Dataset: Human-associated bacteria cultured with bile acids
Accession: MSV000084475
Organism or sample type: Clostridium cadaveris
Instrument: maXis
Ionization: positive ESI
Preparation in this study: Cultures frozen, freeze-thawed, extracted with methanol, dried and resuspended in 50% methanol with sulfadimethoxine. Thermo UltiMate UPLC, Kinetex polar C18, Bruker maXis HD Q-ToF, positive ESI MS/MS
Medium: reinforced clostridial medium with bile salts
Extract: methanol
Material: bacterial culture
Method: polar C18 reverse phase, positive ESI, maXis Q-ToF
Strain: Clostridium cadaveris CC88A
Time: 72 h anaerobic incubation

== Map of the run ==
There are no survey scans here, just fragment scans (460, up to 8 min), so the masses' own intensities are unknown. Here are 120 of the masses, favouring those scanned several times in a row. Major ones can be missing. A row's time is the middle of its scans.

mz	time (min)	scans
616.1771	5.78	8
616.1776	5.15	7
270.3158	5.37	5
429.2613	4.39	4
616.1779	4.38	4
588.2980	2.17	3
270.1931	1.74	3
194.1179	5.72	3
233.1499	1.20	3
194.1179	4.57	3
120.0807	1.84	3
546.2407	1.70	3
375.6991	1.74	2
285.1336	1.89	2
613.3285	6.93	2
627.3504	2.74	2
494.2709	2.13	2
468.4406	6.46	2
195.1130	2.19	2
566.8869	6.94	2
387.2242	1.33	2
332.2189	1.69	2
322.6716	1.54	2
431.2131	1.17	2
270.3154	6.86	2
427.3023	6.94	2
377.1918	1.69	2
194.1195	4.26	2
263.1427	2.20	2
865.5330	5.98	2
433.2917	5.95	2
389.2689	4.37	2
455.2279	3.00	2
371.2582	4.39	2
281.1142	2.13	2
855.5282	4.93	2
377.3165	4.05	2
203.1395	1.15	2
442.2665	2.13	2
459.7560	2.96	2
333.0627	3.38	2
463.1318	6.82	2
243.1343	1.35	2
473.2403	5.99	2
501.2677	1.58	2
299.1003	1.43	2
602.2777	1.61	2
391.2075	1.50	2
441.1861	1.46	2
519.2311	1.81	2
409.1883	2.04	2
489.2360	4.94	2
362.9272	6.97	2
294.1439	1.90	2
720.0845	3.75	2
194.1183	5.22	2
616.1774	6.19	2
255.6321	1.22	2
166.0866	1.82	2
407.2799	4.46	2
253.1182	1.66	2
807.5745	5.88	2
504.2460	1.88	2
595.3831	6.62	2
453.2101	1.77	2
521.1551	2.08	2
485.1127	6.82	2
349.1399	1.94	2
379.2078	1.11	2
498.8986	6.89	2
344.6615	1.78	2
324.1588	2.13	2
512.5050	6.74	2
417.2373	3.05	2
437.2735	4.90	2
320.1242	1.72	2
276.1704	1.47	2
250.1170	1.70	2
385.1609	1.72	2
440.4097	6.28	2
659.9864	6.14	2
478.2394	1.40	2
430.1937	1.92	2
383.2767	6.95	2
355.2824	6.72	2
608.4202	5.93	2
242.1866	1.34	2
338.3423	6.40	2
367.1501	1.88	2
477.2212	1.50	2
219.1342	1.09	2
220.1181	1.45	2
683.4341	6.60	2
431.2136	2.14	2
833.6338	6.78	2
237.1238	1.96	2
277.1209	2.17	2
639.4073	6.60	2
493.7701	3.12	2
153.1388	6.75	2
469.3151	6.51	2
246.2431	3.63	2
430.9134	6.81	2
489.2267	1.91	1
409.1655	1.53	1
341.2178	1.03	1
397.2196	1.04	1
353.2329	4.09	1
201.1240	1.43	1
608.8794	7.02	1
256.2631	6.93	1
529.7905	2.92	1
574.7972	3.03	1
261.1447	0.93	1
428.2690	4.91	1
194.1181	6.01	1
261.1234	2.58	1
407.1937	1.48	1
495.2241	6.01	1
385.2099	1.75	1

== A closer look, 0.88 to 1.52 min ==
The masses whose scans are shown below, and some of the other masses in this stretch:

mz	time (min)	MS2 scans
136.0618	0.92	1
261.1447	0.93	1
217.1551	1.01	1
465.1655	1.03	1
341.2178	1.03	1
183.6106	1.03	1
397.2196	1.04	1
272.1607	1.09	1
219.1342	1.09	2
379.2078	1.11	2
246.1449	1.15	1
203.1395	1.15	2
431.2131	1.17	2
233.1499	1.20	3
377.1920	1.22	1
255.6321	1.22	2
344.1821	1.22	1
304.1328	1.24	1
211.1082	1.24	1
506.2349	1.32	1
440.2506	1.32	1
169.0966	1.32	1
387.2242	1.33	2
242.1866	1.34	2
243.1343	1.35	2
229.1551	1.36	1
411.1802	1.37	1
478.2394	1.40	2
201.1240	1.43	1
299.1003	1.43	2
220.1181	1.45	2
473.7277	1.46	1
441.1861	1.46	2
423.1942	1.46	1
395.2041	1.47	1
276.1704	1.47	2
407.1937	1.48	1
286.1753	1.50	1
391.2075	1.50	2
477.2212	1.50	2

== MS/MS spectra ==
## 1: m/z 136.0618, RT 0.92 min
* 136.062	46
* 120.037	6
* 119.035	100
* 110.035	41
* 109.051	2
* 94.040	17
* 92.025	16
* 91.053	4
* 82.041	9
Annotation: The ion is C5H6N5+. (p = 1.00).
Annotated peaks: 136.062 = C5H6N5+ (precursor) | 119.035 = C5H3N4+ (loss of NH3) | 94.040 = C4H4N3+ (loss of CH2N2) | 92.025 = C4H2N3+ (loss of CH4N2) | 82.041 = C3H4N3+ (loss of C2H2N2)

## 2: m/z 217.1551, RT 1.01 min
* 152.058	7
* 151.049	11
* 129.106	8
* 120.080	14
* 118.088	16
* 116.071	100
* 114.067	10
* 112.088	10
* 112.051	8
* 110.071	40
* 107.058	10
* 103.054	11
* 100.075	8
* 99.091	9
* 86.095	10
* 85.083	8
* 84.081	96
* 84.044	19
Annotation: Ion C10H21N2O3+, likely [M+H]+ of C10H20N2O3; structure open. (p = 0.81).
Chance of each structure for C10H20N2O3 [M+H]+: Lys-C4:0, CCCC(=O)NC(CCCCN)C(=O)O, p=0.14 | Ornithine-C5:0, CCCCC(=O)NC(CCCN)C(=O)O, p=0.04 | something else, p=0.82
Annotated peaks: 120.080 = C8H10N+ | 116.071 = C5H10NO2+ | 103.054 = C8H7+ | 100.075 = C5H10NO+ | 99.091 = C5H11N2+ | 84.081 = C5H10N+ | 84.044 = C4H6NO+

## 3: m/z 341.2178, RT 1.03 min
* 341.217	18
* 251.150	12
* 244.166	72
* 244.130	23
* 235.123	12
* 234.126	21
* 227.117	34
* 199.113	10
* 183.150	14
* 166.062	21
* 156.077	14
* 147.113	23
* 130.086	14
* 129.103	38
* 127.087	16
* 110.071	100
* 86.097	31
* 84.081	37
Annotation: Ion C16H29N4O4+, likely [M+H]+ of C16H28N4O4; structure open. This scan alone may not settle the call. (p = 0.83).
Chance of each structure for C16H28N4O4 [M+H]+: prolylprolyllysine, NCCCCC(NC(=O)C1CCCN1C(=O)C1CCCN1)C(=O)O, p=0.16 | Lys-Pro-Pro, NCCCCC(N)C(=O)N1CCCC1C(=O)N1CCCC1C(=O)O, p=0.04 | something else, p=0.80
Annotated peaks: 341.217 = C16H29N4O4+ (precursor) | 251.150 = C12H19N4O2+ (loss of C4H10O2) | 244.166 = C11H22N3O3+ (loss of C5H7NO) | 183.150 = C10H19N2O+ | 166.062 = C9H10O3+• | 156.077 = C6H10N3O2+ | 147.113 = C6H15N2O2+ | 130.086 = C6H12NO2+ | 129.103 = C6H13N2O+ | 127.087 = C6H11N2O+ | 110.071 = C5H8N3+ | 86.097 = C5H12N+ | 84.081 = C5H10N+

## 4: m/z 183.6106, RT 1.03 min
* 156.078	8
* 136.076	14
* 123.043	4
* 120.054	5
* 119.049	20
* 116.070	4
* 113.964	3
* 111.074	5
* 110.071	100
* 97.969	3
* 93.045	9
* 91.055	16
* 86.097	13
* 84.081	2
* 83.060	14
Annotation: No formula scored well. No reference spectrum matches.

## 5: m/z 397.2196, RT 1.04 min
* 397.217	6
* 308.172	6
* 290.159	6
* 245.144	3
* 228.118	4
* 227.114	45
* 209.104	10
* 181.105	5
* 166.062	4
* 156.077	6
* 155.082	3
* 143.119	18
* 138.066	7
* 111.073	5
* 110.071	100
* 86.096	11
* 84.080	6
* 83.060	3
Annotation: Ion C17H29N6O5+, likely [M+H]+ of C17H28N6O5; structure open. (p = 0.97). Likely class: Polypeptides.
Chance of each structure for C17H28N6O5 [M+H]+: CC(C)CC(NC(=O)CN)C(=O)NC(Cc1cnc[nH]1)C(=O)NC(C)C(=O)O (in silico), p=0.12 | CCC(C)C(NC(=O)CN)C(=O)NC(Cc1cnc[nH]1)C(=O)NC(C)C(=O)O (in silico), p=0.10 | something else, p=0.78
Annotated peaks: 397.217 = C17H29N6O5+ (precursor) | 308.172 = C14H22N5O3+ (loss of C3H7NO2) | 227.114 = C9H15N4O3+ | 209.104 = C9H13N4O2+ | 166.062 = C7H8N3O2+ | 156.077 = C6H10N3O2+ | 143.119 = C7H15N2O+ | 138.066 = C6H8N3O+ | 110.071 = C5H8N3+ | 86.096 = C5H12N+ | 84.080 = C5H10N+

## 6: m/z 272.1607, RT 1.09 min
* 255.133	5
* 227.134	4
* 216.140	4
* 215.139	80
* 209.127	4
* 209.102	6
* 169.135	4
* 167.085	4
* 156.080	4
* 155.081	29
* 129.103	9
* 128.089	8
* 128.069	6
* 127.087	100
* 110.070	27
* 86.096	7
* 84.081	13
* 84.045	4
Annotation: Tentatively Gly-Pro-Val, CC(C)C(NC(=O)C1CCCN1C(=O)CN)C(=O)O or a related isomer (C12H21N3O4, [M+H]+). (p = 0.66).
Annotated peaks: 215.139 = C10H19N2O3+ (loss of C2H3NO) | 155.081 = C7H11N2O2+ | 129.103 = C6H13N2O+ | 127.087 = C6H11N2O+ | 110.070 = C5H8N3+ | 86.096 = C5H12N+ | 84.081 = C5H10N+

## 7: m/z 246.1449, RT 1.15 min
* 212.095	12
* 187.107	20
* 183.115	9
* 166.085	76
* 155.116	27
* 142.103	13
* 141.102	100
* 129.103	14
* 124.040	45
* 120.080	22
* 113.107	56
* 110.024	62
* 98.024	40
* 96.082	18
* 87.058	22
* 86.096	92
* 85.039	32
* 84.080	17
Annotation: Tentatively Asn-Leu, CC(C)CC(NC(=O)C(N)CC(N)=O)C(=O)O or a related isomer (C10H19N3O4, [M+H]+). (p = 0.62).
Annotated peaks: 141.102 = C7H13N2O+ | 124.040 = C6H6NO2+ | 120.080 = C8H10N+ | 113.107 = C6H13N2+ | 110.024 = C5H4NO2+ | 98.024 = C4H4NO2+ | 96.082 = C6H10N+ | 86.096 = C5H12N+ | 85.039 = C3H5N2O+ | 84.080 = C5H10N+

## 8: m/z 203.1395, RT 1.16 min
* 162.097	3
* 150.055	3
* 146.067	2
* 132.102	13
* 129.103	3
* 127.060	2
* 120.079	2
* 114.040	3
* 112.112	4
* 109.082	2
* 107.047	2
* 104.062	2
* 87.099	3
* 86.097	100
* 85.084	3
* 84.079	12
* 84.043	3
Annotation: Ion C9H19N2O3+, likely [M+H]+ of C9H18N2O3; structure open. (p = 0.78). Likely class: Carboxylic acids and derivatives. This scan alone may not settle the call.
Chance of each structure for C9H18N2O3 [M+H]+: Ala-Ile, CCC(C)C(NC(=O)C(C)N)C(=O)O, p=0.13 | Leu-ala, CC(C)CC(N)C(=O)NC(C)C(=O)O, p=0.06 | Ala-Leu, CC(C)CC(NC(=O)C(C)N)C(=O)O, p=0.04 | something else, p=0.77
Annotated peaks: 132.102 = C6H14NO2+ (loss of C3H5NO) | 86.097 = C5H12N+

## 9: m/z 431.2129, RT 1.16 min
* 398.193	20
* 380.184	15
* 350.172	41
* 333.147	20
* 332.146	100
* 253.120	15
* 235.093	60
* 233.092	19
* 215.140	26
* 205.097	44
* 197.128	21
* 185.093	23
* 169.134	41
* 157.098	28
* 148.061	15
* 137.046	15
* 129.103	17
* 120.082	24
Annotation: Ion C18H31N4O8+, likely [M+H]+ of C18H30N4O8; structure open. (p = 0.95). Likely class: Polypeptides.
Chance of each structure for C18H30N4O8 [M+H]+: CC(C)C(N)C(=O)N1CCCC1C(=O)NC(CO)C(=O)NC(CCC(=O)O)C(=O)O (in silico), p=0.17 | something else, p=0.83
Annotated peaks: 350.172 = C17H24N3O5+ | 332.146 = C13H22N3O7+ (loss of C5H9NO) | 235.093 = C8H15N2O6+ | 233.092 = C12H13N2O3+ | 205.097 = C11H13N2O2+ | 197.128 = C10H17N2O2+ | 185.093 = C8H13N2O3+ | 169.134 = C9H17N2O+ | 157.098 = C7H13N2O2+ | 148.061 = C5H10NO4+ | 129.103 = C6H13N2O+ | 120.082 = C8H10N+

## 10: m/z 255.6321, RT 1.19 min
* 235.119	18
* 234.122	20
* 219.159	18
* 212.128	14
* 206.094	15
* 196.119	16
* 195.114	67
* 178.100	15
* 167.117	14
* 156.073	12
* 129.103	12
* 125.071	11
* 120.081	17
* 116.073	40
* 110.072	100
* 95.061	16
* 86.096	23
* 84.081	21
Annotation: No formula scored well. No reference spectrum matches.

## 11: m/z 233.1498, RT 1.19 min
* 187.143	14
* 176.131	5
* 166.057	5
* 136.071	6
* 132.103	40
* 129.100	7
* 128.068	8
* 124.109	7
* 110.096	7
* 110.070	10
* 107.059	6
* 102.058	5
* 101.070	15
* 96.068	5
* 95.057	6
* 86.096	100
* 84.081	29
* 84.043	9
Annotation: Ion C10H21N2O4+, likely [M+H]+ of C10H20N2O4; structure open. (p = 0.80).
Annotated peaks: 132.103 = C6H14NO2+ | 110.096 = C7H12N+ | 101.070 = C4H9N2O+ | 86.096 = C5H12N+ | 84.081 = C5H10N+

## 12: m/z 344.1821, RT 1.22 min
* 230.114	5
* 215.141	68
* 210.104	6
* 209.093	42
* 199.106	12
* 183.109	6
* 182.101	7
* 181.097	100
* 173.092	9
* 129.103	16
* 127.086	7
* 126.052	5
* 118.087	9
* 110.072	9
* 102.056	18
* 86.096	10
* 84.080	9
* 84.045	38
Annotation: Ion C15H26N3O6+, likely [M+H]+ of C15H25N3O6; structure open. This scan alone may not settle the call. (p = 0.73).
Chance of each structure for C15H25N3O6 [M+H]+: Glu-Val-Pro, CC(C)C(NC(=O)C(N)CCC(=O)O)C(=O)N1CCCC1C(=O)O, p=0.13 | Asp-Leu-Pro, CC(C)CC(NC(=O)C(N)CC(=O)O)C(=O)N1CCCC1C(=O)O, p=0.11 | Asp-Ile-Pro, CCC(C)C(NC(=O)C(N)CC(=O)O)C(=O)N1CCCC1C(=O)O, p=0.09 | something else, p=0.67
Annotated peaks: 230.114 = C9H16N3O4+ | 181.097 = C9H13N2O2+ | 173.092 = C7H13N2O3+ | 129.103 = C6H13N2O+ | 127.086 = C6H11N2O+ | 118.087 = C5H12NO2+ | 110.072 = C5H8N3+ | 102.056 = C4H8NO2+ | 86.096 = C5H12N+ | 84.080 = C5H10N+ | 84.045 = C4H6NO+

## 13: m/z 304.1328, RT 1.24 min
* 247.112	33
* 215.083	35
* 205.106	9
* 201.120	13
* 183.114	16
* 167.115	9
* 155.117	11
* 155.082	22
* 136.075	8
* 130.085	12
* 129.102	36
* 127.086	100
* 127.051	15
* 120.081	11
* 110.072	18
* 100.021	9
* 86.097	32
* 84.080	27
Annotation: Ion C12H22N3O4S+, likely [M+H]+ of C12H21N3O4S; structure open. This scan alone may not settle the call. (p = 0.71).
Chance of each structure for C12H21N3O4S [M+H]+: Gly-Pro-Met, CSCCC(NC(=O)C1CCCN1C(=O)CN)C(=O)O, p=0.12 | something else, p=0.88
Annotated peaks: 247.112 = C10H19N2O3S+ (loss of C2H3NO) | 183.114 = C9H15N2O2+ | 155.117 = C8H15N2O+ | 155.082 = C7H11N2O2+ | 130.085 = C6H12NO2+ | 129.102 = C6H13N2O+ | 127.086 = C6H11N2O+ | 127.051 = C5H7N2O2+ | 120.081 = C8H10N+ | 100.021 = C4H6NS+ | 86.097 = C5H12N+ | 84.080 = C5H10N+

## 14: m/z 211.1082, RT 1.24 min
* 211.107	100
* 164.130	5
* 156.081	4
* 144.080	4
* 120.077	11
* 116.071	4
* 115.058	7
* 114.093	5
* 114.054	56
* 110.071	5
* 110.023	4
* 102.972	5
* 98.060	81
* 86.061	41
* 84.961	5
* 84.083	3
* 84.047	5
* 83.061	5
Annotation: The ion is C10H15N2O3+. This scan alone may not settle the call. (p = 0.93).
Chance of each structure for C10H14N2O3 [M+H]+: Cyclic-Pro-hyp, O=C1C2CC(O)CN2C(=O)C2CCCN12, p=0.12 | something else, p=0.88
Annotated peaks: 211.107 = C10H15N2O3+ (precursor) | 116.071 = C5H10NO2+ (loss of C5H5NO) | 110.023 = C5H4NO2+ | 98.060 = C5H8NO+ | 86.061 = C4H8NO+ | 83.061 = C4H7N2+

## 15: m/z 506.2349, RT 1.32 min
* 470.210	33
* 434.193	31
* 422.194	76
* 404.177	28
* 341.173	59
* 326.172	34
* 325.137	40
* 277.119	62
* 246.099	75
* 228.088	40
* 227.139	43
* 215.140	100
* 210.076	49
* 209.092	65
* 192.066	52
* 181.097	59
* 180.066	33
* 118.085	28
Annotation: Tentative composition C21H36N3O11+. This scan alone may not settle the call. (p = 0.84).
Annotated peaks: 434.193 = C21H28N3O7+ | 422.194 = C20H28N3O7+ | 341.173 = C19H23N3O3+• | 326.172 = C15H24N3O5+ | 277.119 = C14H17N2O4+ | 227.139 = C11H19N2O3+ | 215.140 = C10H19N2O3+ | 210.076 = C10H12NO4+ | 209.092 = C10H13N2O3+ | 192.066 = C10H10NO3+ | 181.097 = C9H13N2O2+ | 180.066 = C9H10NO3+

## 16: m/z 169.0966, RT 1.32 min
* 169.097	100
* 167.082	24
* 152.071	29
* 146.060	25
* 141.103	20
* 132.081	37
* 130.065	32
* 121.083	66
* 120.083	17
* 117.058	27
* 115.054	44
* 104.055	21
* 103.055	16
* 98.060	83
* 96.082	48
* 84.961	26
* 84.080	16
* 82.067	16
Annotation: The ion is C8H13N2O2+. This scan alone may not settle the call.

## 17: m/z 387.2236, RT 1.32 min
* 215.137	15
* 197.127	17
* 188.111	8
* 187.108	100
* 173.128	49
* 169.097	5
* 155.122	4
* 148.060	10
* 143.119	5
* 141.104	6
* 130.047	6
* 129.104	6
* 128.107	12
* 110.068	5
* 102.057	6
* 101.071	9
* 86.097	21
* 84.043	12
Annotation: Tentative composition C17H31N4O6+. (p = 0.67).
Annotated peaks: 187.108 = C8H15N2O3+ | 173.128 = C8H17N2O2+ | 169.097 = C8H13N2O2+ | 148.060 = C5H10NO4+ | 143.119 = C7H15N2O+ | 128.107 = C7H14NO+ | 101.071 = C4H9N2O+ | 86.097 = C5H12N+

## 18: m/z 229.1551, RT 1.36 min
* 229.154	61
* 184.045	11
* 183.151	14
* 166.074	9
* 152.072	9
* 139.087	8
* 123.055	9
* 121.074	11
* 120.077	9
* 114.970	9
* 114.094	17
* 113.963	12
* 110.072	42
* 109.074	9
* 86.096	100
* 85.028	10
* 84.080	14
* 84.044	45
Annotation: Tentative composition C11H21N2O3+. (p = 0.54).
Annotated peaks: 229.154 = C11H21N2O3+ (precursor) | 139.087 = C7H11N2O+ (loss of C4H10O2) | 123.055 = C6H7N2O+ | 86.096 = C5H12N+ | 85.028 = C4H5O2+ | 84.080 = C5H10N+ | 84.044 = C4H6NO+

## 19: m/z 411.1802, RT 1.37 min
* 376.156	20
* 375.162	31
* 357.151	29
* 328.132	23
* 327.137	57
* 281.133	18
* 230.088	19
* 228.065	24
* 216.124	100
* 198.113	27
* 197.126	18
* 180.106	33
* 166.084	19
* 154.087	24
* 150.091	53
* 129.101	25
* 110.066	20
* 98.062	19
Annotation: Ion C16H31N2O8S+, likely [M+H]+ of C16H30N2O8S; structure open. This scan alone may not settle the call. (p = 0.83).
Chance of each structure for C16H30N2O8S [M+H]+: CSCCC(NC(=O)C(NCC(=O)C(O)C(O)C(O)CO)C(C)C)C(=O)O (in silico), p=0.08 | CSCCC(NC(=O)C(NCC1(O)OCC(O)C(O)C1O)C(C)C)C(=O)O (in silico), p=0.03 | something else, p=0.89
Annotated peaks: 327.137 = C15H23N2O4S+ | 281.133 = C14H21N2O2S+ | 216.124 = C10H18NO4+ | 198.113 = C10H16NO3+ | 180.106 = C7H18NO2S+ | 154.087 = C8H12NO2+ | 150.091 = C9H12NO+

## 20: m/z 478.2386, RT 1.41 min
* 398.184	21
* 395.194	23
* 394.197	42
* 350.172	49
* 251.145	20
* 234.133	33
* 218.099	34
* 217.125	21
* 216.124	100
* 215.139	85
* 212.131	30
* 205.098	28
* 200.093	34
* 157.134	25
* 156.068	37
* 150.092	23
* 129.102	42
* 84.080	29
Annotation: By mass alone: 157.134 C8H17N2O+, 129.102 C6H13N2O+. No formula scored well. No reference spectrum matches.

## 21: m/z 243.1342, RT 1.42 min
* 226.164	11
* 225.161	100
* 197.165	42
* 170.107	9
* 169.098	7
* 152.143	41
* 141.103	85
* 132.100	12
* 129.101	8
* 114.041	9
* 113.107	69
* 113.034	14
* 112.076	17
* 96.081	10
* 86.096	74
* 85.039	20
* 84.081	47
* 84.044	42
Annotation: Ion C11H19N2O4+, likely [M+H]+ of C11H18N2O4; structure open. (p = 0.89).
Annotated peaks: 169.098 = C8H13N2O2+ (loss of C3H6O2) | 152.143 = C10H18N+ (loss of CHNO4) | 141.103 = C7H13N2O+ | 113.107 = C6H13N2+ | 113.034 = C4H5N2O2+ | 112.076 = C6H10NO+ | 96.081 = C6H10N+ | 86.096 = C5H12N+ | 85.039 = C3H5N2O+ | 84.081 = C5H10N+ | 84.044 = C4H6NO+

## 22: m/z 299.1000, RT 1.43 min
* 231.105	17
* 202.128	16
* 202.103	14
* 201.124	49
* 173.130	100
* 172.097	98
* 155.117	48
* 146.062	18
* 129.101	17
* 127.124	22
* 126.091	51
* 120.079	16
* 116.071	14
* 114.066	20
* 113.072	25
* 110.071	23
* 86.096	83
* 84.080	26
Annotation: By mass alone: 172.097 C8H14NO3+, 126.091 C7H12NO+, 116.071 C5H10NO2+, 114.066 C4H8N3O+, 110.071 C5H8N3+, 86.096 C5H12N+. No formula scored well. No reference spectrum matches.

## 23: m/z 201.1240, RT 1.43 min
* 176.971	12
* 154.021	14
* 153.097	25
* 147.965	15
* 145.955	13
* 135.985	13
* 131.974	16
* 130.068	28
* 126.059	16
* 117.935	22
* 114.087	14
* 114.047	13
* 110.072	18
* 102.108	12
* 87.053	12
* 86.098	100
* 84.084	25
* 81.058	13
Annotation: Tentative composition C9H17N2O3+. This scan alone may not settle the call. Some main peaks are unassigned, so the spectrum may be mixed.

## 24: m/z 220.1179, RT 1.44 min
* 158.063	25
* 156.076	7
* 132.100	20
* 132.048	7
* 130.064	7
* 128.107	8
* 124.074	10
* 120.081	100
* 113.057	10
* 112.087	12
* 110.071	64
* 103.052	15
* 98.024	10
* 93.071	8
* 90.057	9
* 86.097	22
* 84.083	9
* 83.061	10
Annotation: The ion is C9H18NO5+.

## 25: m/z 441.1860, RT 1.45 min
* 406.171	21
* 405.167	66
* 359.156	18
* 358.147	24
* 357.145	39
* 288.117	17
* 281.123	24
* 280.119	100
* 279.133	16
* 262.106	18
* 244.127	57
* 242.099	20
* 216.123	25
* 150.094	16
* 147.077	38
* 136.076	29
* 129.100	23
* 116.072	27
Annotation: Tentative composition C20H29N2O9+. (p = 0.52).
Chance of each structure for C20H28N2O9 [M+H]+: O=C(CNC(Cc1ccc(O)cc1)C(=O)N1CCCC1C(=O)O)C(O)C(O)C(O)CO (in silico), p=0.08 | O=C(O)C1CCCN1C(=O)C(Cc1ccc(O)cc1)NCC1(O)OC(CO)C(O)C1O (in silico), p=0.04 | something else, p=0.88
Annotated peaks: 405.167 = C20H25N2O7+ (loss of 2 H2O) | 357.145 = C19H21N2O5+ | 280.119 = C14H18NO5+ | 279.133 = C14H19N2O4+ | 216.123 = C10H18NO4+ | 147.077 = C5H11N2O3+ | 136.076 = C8H10NO+

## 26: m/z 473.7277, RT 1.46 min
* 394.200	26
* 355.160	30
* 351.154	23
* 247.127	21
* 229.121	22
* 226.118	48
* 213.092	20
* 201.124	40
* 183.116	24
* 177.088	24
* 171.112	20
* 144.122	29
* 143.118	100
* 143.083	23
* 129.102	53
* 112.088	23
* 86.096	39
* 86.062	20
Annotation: By mass alone: 143.118 C7H15N2O+, 129.102 C6H13N2O+, 86.096 C5H12N+. No formula scored well. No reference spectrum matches.

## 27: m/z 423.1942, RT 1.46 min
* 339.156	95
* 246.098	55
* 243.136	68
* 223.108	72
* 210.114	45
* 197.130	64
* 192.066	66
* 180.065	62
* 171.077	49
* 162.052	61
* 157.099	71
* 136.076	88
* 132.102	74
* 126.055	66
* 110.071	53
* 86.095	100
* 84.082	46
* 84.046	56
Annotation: By mass alone: 171.077 C7H11N2O3+, 136.076 C8H10NO+, 132.102 C6H14NO2+, 126.055 C6H8NO2+, 110.071 C5H8N3+. No formula scored well. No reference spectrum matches.

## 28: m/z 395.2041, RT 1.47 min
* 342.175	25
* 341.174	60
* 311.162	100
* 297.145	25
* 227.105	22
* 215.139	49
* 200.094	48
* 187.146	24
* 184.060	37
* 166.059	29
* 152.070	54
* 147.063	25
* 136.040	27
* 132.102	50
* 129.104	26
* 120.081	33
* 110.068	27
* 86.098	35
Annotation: By mass alone: 152.070 C8H10NO2+, 132.102 C6H14NO2+, 120.081 C8H10N+. No formula scored well. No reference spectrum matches.

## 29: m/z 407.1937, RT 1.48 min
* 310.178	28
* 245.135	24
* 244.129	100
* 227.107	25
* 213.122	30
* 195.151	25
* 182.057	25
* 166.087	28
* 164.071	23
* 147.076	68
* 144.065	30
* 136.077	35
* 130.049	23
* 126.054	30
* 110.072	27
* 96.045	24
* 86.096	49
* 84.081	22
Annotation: Tentative composition C19H27N4O6+. This scan alone may not settle the call. (p = 0.65).
Chance of each structure for C19H26N4O6 [M+H]+: Tyr-Pro-Gln, NC(=O)CCC(NC(=O)C1CCCN1C(=O)C(N)Cc1ccc(O)cc1)C(=O)O, p=0.17 | something else, p=0.83
Annotated peaks: 244.129 = C10H18N3O4+ | 227.107 = C15H15O2+ | 182.057 = C7H8N3O3+ | 166.087 = C9H12NO2+ | 164.071 = C9H10NO2+ | 144.065 = C6H10NO3+ | 126.054 = C6H8NO2+ | 110.072 = C5H8N3+ | 96.045 = C5H6NO+ | 86.096 = C5H12N+ | 84.081 = C5H10N+

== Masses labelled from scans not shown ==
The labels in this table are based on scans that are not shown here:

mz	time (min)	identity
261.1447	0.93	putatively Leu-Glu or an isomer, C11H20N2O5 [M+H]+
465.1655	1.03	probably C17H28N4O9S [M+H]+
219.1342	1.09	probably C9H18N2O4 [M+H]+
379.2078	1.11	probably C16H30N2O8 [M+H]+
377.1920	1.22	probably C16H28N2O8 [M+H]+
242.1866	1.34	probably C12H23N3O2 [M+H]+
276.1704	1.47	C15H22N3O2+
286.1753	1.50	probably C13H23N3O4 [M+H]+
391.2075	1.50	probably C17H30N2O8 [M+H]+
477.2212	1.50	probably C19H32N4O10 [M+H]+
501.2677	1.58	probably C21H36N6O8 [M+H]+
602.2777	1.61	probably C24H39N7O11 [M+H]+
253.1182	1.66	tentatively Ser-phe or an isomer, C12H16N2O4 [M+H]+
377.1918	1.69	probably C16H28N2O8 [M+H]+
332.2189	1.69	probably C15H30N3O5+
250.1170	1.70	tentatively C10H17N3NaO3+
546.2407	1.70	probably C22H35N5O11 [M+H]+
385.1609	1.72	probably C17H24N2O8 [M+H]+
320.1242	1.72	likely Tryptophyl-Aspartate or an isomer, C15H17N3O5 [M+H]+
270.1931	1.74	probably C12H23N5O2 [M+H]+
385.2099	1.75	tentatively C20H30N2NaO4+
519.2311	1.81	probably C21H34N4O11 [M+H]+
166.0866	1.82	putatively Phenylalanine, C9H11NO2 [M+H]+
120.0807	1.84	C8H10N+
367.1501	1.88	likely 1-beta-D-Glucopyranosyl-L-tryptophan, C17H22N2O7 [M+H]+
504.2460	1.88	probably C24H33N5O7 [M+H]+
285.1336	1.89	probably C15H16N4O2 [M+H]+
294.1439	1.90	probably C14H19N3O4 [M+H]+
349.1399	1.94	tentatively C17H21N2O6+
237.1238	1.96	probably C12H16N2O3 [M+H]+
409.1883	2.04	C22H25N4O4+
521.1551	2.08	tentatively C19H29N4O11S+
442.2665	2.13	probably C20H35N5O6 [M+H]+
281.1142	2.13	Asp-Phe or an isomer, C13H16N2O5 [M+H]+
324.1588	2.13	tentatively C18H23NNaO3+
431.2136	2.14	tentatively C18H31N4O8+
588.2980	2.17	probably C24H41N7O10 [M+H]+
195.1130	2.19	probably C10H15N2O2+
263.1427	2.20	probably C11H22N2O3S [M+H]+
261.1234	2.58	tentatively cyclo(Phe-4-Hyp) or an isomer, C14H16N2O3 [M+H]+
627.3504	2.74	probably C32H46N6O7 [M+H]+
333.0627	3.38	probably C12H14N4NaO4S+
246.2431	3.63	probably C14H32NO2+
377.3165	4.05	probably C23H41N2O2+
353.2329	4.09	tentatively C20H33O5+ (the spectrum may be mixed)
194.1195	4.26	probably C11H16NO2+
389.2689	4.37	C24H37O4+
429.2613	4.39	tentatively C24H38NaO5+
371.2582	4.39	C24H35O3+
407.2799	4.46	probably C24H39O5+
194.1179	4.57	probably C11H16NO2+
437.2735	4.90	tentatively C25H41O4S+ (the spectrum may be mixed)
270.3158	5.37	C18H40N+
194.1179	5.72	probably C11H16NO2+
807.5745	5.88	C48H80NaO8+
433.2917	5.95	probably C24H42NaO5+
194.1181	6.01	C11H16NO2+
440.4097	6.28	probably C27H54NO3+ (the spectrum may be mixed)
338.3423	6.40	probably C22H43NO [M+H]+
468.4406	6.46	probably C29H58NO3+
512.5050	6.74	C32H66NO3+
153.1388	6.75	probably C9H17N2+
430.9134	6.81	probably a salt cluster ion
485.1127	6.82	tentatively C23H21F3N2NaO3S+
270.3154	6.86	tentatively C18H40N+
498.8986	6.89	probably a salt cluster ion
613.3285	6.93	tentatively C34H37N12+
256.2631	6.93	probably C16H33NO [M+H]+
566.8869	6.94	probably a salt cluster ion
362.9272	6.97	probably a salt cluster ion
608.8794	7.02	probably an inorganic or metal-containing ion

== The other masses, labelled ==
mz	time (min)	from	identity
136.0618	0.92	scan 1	C5H6N5+
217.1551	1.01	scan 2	probably C10H20N2O3 [M+H]+
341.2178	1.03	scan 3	probably C16H28N4O4 [M+H]+
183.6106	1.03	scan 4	no label
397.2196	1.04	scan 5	probably C17H28N6O5 [M+H]+
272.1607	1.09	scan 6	tentatively Gly-Pro-Val or an isomer, C12H21N3O4 [M+H]+
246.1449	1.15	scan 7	tentatively Asn-Leu or an isomer, C10H19N3O4 [M+H]+
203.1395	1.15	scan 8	probably C9H18N2O3 [M+H]+
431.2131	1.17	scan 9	probably C18H30N4O8 [M+H]+
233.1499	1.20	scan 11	probably C10H20N2O4 [M+H]+
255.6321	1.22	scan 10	no label
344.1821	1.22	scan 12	probably C15H25N3O6 [M+H]+
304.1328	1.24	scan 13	probably C12H21N3O4S [M+H]+
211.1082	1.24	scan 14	probably C10H15N2O3+
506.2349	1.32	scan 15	tentatively C21H36N3O11+
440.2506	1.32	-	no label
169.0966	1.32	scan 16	probably C8H13N2O2+
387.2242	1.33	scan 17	tentatively C17H31N4O6+
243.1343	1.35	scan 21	probably C11H18N2O4 [M+H]+
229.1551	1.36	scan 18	tentatively C11H21N2O3+
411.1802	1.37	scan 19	probably C16H30N2O8S [M+H]+
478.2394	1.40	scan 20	no label
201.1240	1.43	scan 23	tentatively C9H17N2O3+ (the spectrum may be mixed)
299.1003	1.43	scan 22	no label
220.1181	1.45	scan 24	probably C9H18NO5+
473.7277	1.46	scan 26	no label
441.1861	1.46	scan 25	tentatively C20H29N2O9+
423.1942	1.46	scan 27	no label
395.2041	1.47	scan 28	no label
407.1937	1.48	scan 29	tentatively C19H27N4O6+
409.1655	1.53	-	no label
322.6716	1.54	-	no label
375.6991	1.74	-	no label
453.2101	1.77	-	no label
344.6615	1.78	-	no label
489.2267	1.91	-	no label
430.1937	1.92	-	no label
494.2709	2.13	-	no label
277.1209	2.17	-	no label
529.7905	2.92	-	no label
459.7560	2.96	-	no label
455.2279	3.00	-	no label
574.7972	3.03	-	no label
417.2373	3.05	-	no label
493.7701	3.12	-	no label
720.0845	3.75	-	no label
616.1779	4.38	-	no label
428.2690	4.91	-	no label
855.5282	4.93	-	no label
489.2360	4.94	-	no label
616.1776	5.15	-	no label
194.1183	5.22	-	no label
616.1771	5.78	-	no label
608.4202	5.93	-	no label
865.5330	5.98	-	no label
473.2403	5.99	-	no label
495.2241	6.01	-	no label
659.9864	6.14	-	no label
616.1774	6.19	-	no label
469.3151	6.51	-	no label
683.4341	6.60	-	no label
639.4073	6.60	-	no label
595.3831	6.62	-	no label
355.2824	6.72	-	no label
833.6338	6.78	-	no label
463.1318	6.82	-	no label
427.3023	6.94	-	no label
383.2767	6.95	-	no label